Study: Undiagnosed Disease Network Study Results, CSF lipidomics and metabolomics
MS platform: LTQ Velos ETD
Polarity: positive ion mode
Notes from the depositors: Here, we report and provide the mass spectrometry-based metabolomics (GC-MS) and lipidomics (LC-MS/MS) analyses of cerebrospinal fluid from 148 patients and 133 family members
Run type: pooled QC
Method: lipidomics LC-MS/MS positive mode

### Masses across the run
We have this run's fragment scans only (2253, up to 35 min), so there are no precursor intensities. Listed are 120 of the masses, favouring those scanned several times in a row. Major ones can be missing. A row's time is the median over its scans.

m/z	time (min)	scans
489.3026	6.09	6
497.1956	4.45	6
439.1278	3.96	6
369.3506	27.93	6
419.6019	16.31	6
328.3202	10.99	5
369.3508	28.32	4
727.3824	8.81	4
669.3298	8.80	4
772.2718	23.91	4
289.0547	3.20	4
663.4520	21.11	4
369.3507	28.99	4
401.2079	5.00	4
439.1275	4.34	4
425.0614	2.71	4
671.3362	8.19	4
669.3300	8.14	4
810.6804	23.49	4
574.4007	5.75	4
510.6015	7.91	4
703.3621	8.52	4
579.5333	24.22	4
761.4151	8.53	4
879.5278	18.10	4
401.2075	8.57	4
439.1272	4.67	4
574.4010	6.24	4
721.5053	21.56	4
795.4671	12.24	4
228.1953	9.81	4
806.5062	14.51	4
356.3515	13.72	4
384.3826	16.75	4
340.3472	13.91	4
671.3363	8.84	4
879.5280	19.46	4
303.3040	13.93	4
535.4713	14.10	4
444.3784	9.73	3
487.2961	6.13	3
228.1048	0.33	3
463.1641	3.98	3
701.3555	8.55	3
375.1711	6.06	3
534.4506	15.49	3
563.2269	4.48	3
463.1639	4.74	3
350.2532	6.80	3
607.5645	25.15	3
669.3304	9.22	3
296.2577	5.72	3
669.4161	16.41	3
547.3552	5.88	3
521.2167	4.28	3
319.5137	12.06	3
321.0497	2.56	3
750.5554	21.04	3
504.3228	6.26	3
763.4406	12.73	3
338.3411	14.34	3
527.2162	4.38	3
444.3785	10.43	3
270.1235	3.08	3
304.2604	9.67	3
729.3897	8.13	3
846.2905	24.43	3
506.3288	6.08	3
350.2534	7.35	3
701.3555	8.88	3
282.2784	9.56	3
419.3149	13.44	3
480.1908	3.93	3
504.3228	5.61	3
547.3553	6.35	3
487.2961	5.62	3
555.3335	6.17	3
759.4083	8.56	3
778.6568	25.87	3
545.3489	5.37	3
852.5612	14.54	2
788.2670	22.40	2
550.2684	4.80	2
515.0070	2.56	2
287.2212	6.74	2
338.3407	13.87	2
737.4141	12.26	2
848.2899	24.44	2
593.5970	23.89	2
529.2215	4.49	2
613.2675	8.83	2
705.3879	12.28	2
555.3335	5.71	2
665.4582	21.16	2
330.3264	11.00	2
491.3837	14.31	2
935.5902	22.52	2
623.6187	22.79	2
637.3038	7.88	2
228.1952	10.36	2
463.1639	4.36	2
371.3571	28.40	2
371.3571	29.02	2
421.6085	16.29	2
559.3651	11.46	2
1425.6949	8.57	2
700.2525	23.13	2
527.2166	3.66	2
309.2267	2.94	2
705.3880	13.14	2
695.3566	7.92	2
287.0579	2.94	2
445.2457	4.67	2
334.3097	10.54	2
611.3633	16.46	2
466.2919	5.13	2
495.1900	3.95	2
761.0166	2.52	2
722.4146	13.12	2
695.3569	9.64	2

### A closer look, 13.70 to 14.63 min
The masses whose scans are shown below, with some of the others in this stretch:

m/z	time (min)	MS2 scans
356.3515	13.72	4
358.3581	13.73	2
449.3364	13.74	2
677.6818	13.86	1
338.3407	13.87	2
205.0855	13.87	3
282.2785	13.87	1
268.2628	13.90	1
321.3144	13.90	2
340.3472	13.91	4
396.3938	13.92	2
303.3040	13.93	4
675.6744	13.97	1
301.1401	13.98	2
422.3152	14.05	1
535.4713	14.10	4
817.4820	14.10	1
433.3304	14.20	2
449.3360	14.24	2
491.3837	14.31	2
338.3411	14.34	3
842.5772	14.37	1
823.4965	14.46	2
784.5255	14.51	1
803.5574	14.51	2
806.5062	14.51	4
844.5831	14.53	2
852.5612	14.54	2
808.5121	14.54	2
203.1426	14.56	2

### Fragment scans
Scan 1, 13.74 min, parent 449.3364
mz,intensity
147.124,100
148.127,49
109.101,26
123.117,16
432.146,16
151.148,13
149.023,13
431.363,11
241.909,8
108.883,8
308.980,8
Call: Ion formula probably C26H45N2O4+. This scan alone may not settle the call.

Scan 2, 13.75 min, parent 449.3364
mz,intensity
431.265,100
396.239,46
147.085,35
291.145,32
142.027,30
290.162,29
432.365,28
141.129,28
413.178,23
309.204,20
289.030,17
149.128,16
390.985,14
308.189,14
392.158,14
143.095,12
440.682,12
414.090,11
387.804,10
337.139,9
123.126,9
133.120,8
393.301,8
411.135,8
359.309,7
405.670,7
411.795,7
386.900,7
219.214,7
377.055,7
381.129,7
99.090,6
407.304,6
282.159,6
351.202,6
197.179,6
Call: Ion formula probably C26H45N2O4+. This scan alone may not settle the call. Much of the strong signal is not assigned to this ion.

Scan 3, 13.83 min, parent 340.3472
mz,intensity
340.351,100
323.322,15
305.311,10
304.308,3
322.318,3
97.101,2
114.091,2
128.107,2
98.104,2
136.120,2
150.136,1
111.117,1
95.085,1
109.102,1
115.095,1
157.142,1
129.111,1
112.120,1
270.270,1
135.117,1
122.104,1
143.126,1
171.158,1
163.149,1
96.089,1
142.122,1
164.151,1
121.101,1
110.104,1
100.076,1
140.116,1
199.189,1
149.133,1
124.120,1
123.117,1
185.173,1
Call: Precursor loses NH3 to 323.322, H2O + NH3 to 305.311. Fragments with one fitting formula: 135.117 C10H15+, 128.107 C7H14NO+, 123.117 C9H15+, 121.101 C9H13+, 114.091 C6H12NO+, 111.117 C8H15+, 109.102 C8H13+, 100.076 C5H10NO+, 97.101 C7H13+, 95.085 C7H11+.

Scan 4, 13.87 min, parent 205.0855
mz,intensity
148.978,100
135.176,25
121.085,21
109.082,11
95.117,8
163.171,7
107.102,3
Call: Composition C12H13O3+; not identified further. This scan alone may not settle the call. Much of the strong signal is not assigned to this ion.

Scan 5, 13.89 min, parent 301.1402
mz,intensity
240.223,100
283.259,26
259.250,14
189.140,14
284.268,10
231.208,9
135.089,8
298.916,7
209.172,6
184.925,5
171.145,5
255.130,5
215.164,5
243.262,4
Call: Composition C16H22NaO4+; not identified further. Another ion of the same compound would help confirm this.

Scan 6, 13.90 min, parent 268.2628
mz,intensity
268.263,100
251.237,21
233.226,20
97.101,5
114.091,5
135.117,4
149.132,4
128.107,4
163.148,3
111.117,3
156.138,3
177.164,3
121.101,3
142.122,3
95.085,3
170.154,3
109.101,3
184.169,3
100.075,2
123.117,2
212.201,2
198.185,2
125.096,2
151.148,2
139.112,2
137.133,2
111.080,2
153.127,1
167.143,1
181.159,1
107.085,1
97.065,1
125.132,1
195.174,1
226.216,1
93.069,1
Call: Composition C17H34NO+; not identified further. Estimated probability 0.97.
Fragment ions:
m/z 95.085 C7H11+ (loss of C10H23NO)
m/z 97.065 C6H9O+ (loss of C11H25N)
m/z 97.101 C7H13+ (loss of C10H21NO)
m/z 100.075 C5H10NO+ (loss of C12H24)
m/z 107.085 C8H11+
m/z 109.101 C8H13+ (loss of C9H21NO)
m/z 111.080 C7H11O+ (loss of C10H23N)
m/z 111.117 C8H15+ (loss of C9H19NO)
m/z 114.091 C6H12NO+ (loss of C11H22)
m/z 121.101 C9H13+
m/z 123.117 C9H15+ (loss of C8H19NO)
m/z 125.096 C8H13O+ (loss of C9H21N)
m/z 125.132 C9H17+ (loss of C8H17NO)
m/z 128.107 C7H14NO+ (loss of C10H20)
m/z 135.117 C10H15+
m/z 137.133 C10H17+ (loss of C7H17NO)
m/z 139.112 C9H15O+ (loss of C8H19N)
m/z 142.122 C8H16NO+ (loss of C9H18)
m/z 151.148 C11H19+ (loss of C6H15NO)
m/z 153.127 C10H17O+ (loss of C7H17N)
m/z 156.138 C9H18NO+ (loss of C8H16)
m/z 167.143 C11H19O+ (loss of C6H15N)
m/z 170.154 C10H20NO+ (loss of C7H14)
m/z 181.159 C12H21O+ (loss of C5H13N)
m/z 184.169 C11H22NO+ (loss of C6H12)
m/z 195.174 C13H23O+ (loss of C4H11N)
m/z 198.185 C12H24NO+ (loss of C5H10)
m/z 212.201 C13H26NO+ (loss of C4H8)
m/z 233.226 C17H29+ (loss of H2O + NH3)
m/z 251.237 C17H31O+ (loss of NH3)
m/z 268.263 C17H34NO+ precursor

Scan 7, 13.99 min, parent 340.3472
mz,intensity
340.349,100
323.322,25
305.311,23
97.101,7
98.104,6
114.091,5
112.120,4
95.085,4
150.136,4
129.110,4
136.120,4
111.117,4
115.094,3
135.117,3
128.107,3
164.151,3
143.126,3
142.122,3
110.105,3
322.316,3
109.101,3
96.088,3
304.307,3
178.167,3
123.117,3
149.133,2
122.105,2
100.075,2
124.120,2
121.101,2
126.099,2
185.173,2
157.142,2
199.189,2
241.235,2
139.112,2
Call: Ion formula probably C22H44NO+. The selected precursor is its M+2 isotope peak.

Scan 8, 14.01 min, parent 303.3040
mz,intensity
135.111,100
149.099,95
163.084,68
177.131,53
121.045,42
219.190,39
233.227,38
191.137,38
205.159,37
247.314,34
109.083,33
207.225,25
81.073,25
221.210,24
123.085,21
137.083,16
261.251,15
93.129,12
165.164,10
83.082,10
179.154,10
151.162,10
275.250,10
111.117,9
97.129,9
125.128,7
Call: Composition C22H39+; not identified further. This scan alone may not settle the call. Much of the strong signal is not assigned to this ion.

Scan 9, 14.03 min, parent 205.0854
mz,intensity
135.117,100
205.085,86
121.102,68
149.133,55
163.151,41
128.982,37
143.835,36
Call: Composition C12H13O3+; not identified further. This scan alone may not settle the call.

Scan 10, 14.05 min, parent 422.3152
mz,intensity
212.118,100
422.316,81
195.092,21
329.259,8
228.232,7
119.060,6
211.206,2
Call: C27H40N3O+; most likely C27H39N3O as [M+H]+. No structure assigned. Estimated probability 0.97. Likely class: Benzene and substituted derivatives.
Possible structures for C27H39N3O [M+H]+ (probability):
CCCCCCCCCCCCCC(=O)NC(=Nc1ccccc1)Nc1ccccc1 (in silico), p=0.19
something else, p=0.81
Fragment ions:
m/z 119.060 C7H7N2+
m/z 195.092 C13H11N2+
m/z 212.118 C13H14N3+
m/z 228.232 C14H30NO+ (loss of C13H10N2)
m/z 329.259 C21H33N2O+ (loss of C6H7N)
m/z 422.316 C27H40N3O+ precursor

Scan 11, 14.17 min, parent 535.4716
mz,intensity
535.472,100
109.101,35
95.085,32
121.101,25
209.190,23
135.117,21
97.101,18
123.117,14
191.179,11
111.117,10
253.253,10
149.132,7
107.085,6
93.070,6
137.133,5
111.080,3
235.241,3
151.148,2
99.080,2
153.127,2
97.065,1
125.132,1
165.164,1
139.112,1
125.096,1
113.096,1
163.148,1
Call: Ion formula probably C34H63O4+.
Fragment ions:
m/z 93.070 C7H9+
m/z 95.085 C7H11+
m/z 97.101 C7H13+
m/z 99.080 C6H11O+
m/z 107.085 C8H11+
m/z 109.101 C8H13+
m/z 111.080 C7H11O+
m/z 111.117 C8H15+
m/z 121.101 C9H13+
m/z 123.117 C9H15+
m/z 135.117 C10H15+
m/z 137.133 C10H17+
m/z 149.132 C11H17+
m/z 151.148 C11H19+
m/z 153.127 C10H17O+
m/z 191.179 C14H23+
m/z 209.190 C14H25O+
m/z 235.241 C17H31+
m/z 253.253 C17H33O+
m/z 535.472 C34H63O4+ precursor

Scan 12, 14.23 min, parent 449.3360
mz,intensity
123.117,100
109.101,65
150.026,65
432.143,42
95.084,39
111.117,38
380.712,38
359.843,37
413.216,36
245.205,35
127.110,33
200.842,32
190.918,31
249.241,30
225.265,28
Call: Ion formula probably C26H45N2O4+.

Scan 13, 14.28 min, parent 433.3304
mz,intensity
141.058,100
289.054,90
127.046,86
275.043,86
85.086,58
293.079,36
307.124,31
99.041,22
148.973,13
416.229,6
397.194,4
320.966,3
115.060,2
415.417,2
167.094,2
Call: Ion formula probably C27H45O4+. This scan alone may not settle the call. Much of the strong signal is not assigned to this ion.

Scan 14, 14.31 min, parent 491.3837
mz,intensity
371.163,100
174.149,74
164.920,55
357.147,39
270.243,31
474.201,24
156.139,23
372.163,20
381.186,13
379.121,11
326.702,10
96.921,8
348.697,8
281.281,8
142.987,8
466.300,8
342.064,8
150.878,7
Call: Fragments with one fitting formula: 174.149 C9H20NO2+, 156.139 C9H18NO+.

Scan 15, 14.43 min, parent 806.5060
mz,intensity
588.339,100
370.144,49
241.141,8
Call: C48H69N3NaO6+; most likely C48H69N3O6 as [M+Na]+. No structure assigned. This scan alone may not settle the call. Estimated probability 0.75.
Fragment ions:
m/z 241.141 C11H22NaO4+
m/z 370.144 C24H20NO3+
m/z 588.339 C33H47N3NaO5+

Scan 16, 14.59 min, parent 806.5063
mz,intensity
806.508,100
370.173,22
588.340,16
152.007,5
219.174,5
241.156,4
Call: [M+Na]+ of C48H69N3O6; a weak lead is CC(C)Cc1cc(Cn2c(=O)n(Cc3cc(CC(C)C)c(O)c(C(C)(C)C)c3)c(=O)n(Cc3cc(CC(C)C)c(O)c(C(C)(C)C)c3)c2=O)cc(C(C)(C)C)c1O or something close to it. Estimated probability 0.51. Likely class: Benzene and substituted derivatives.
Fragment ions:
m/z 152.007 C3H3N3NaO3+
m/z 219.174 C15H23O+
m/z 241.156 C15H22NaO+
m/z 370.173 C18H25N3NaO4+
m/z 588.340 C33H47N3NaO5+
m/z 806.508 C48H69N3NaO6+ precursor

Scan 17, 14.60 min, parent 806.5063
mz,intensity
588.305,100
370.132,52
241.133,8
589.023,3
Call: C48H69N3NaO6+; most likely C48H69N3O6 as [M+Na]+. No structure assigned. This scan alone may not settle the call. Estimated probability 0.75.
Fragment ions:
m/z 241.133 C15H17N2O+

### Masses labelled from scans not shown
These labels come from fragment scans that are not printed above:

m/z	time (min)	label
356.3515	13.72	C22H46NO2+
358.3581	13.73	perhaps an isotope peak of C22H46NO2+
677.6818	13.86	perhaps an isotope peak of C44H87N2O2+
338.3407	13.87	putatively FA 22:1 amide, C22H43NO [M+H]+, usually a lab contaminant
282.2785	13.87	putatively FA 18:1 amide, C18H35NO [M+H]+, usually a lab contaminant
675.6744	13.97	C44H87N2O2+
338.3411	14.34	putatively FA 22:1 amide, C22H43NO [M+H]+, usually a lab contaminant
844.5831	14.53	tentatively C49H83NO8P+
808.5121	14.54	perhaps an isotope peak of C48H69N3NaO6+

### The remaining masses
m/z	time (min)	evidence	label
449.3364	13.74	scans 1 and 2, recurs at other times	tentatively C26H45N2O4+ (perhaps background, or a peak's tail)
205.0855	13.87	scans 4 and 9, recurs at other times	probably C12H13O3+ (the spectrum may be mixed) (perhaps background, or a peak's tail)
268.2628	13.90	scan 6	C17H34NO+
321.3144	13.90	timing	probably [M+H-NH3]+ of the molecule that gives 338.3407 (putatively FA 22:1 amide), usually a lab contaminant
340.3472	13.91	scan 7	perhaps an isotope peak of C22H44NO+
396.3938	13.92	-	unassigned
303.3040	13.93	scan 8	probably C22H39+ (the spectrum may be mixed)
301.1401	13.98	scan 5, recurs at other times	probably C16H22NaO4+ (perhaps background, or a peak's tail)
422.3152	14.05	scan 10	probably C27H39N3O [M+H]+
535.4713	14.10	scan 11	tentatively C34H63O4+
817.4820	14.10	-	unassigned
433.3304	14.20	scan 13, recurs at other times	tentatively C27H45O4+ (the spectrum may be mixed) (perhaps background, or a peak's tail)
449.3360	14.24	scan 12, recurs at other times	tentatively C26H45N2O4+ (perhaps background, or a peak's tail)
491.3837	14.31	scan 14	unassigned
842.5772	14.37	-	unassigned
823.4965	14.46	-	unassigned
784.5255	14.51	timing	probably [M+H]+ of the molecule that gives 806.5062 (C48H69N3O6), usually a lab contaminant
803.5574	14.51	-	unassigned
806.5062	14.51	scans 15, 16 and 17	tentatively CC(C)Cc1cc(Cn2c(=O)n(Cc3cc(CC(C)C)c(O)c(C(C)(C)C)c3)c(=O)n(Cc3cc(CC(C)C)c(O)c(C(C)(C)C)c3)c2=O)cc(C(C)(C)C)c1O or an isomer, C48H69N3O6 [M+Na]+, usually a lab contaminant
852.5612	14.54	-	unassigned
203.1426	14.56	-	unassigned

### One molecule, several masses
- At 13.87 min, 2 masses probably come from one molecule, putatively FA 22:1 amide (C22H43NO), usually a lab contaminant: 338.3407 [M+H]+ and 321.3144 [M+H-NH3]+.
- At 14.51 min, 2 masses probably come from one molecule, tentatively CC(C)Cc1cc(Cn2c(=O)n(Cc3cc(CC(C)C)c(O)c(C(C)(C)C)c3)c(=O)n(Cc3cc(CC(C)C)c(O)c(C(C)(C)C)c3)c2=O)cc(C(C)(C)C)c1O or an isomer (C48H69N3O6), usually a lab contaminant: 806.5062 [M+Na]+ and 784.5255 [M+H]+.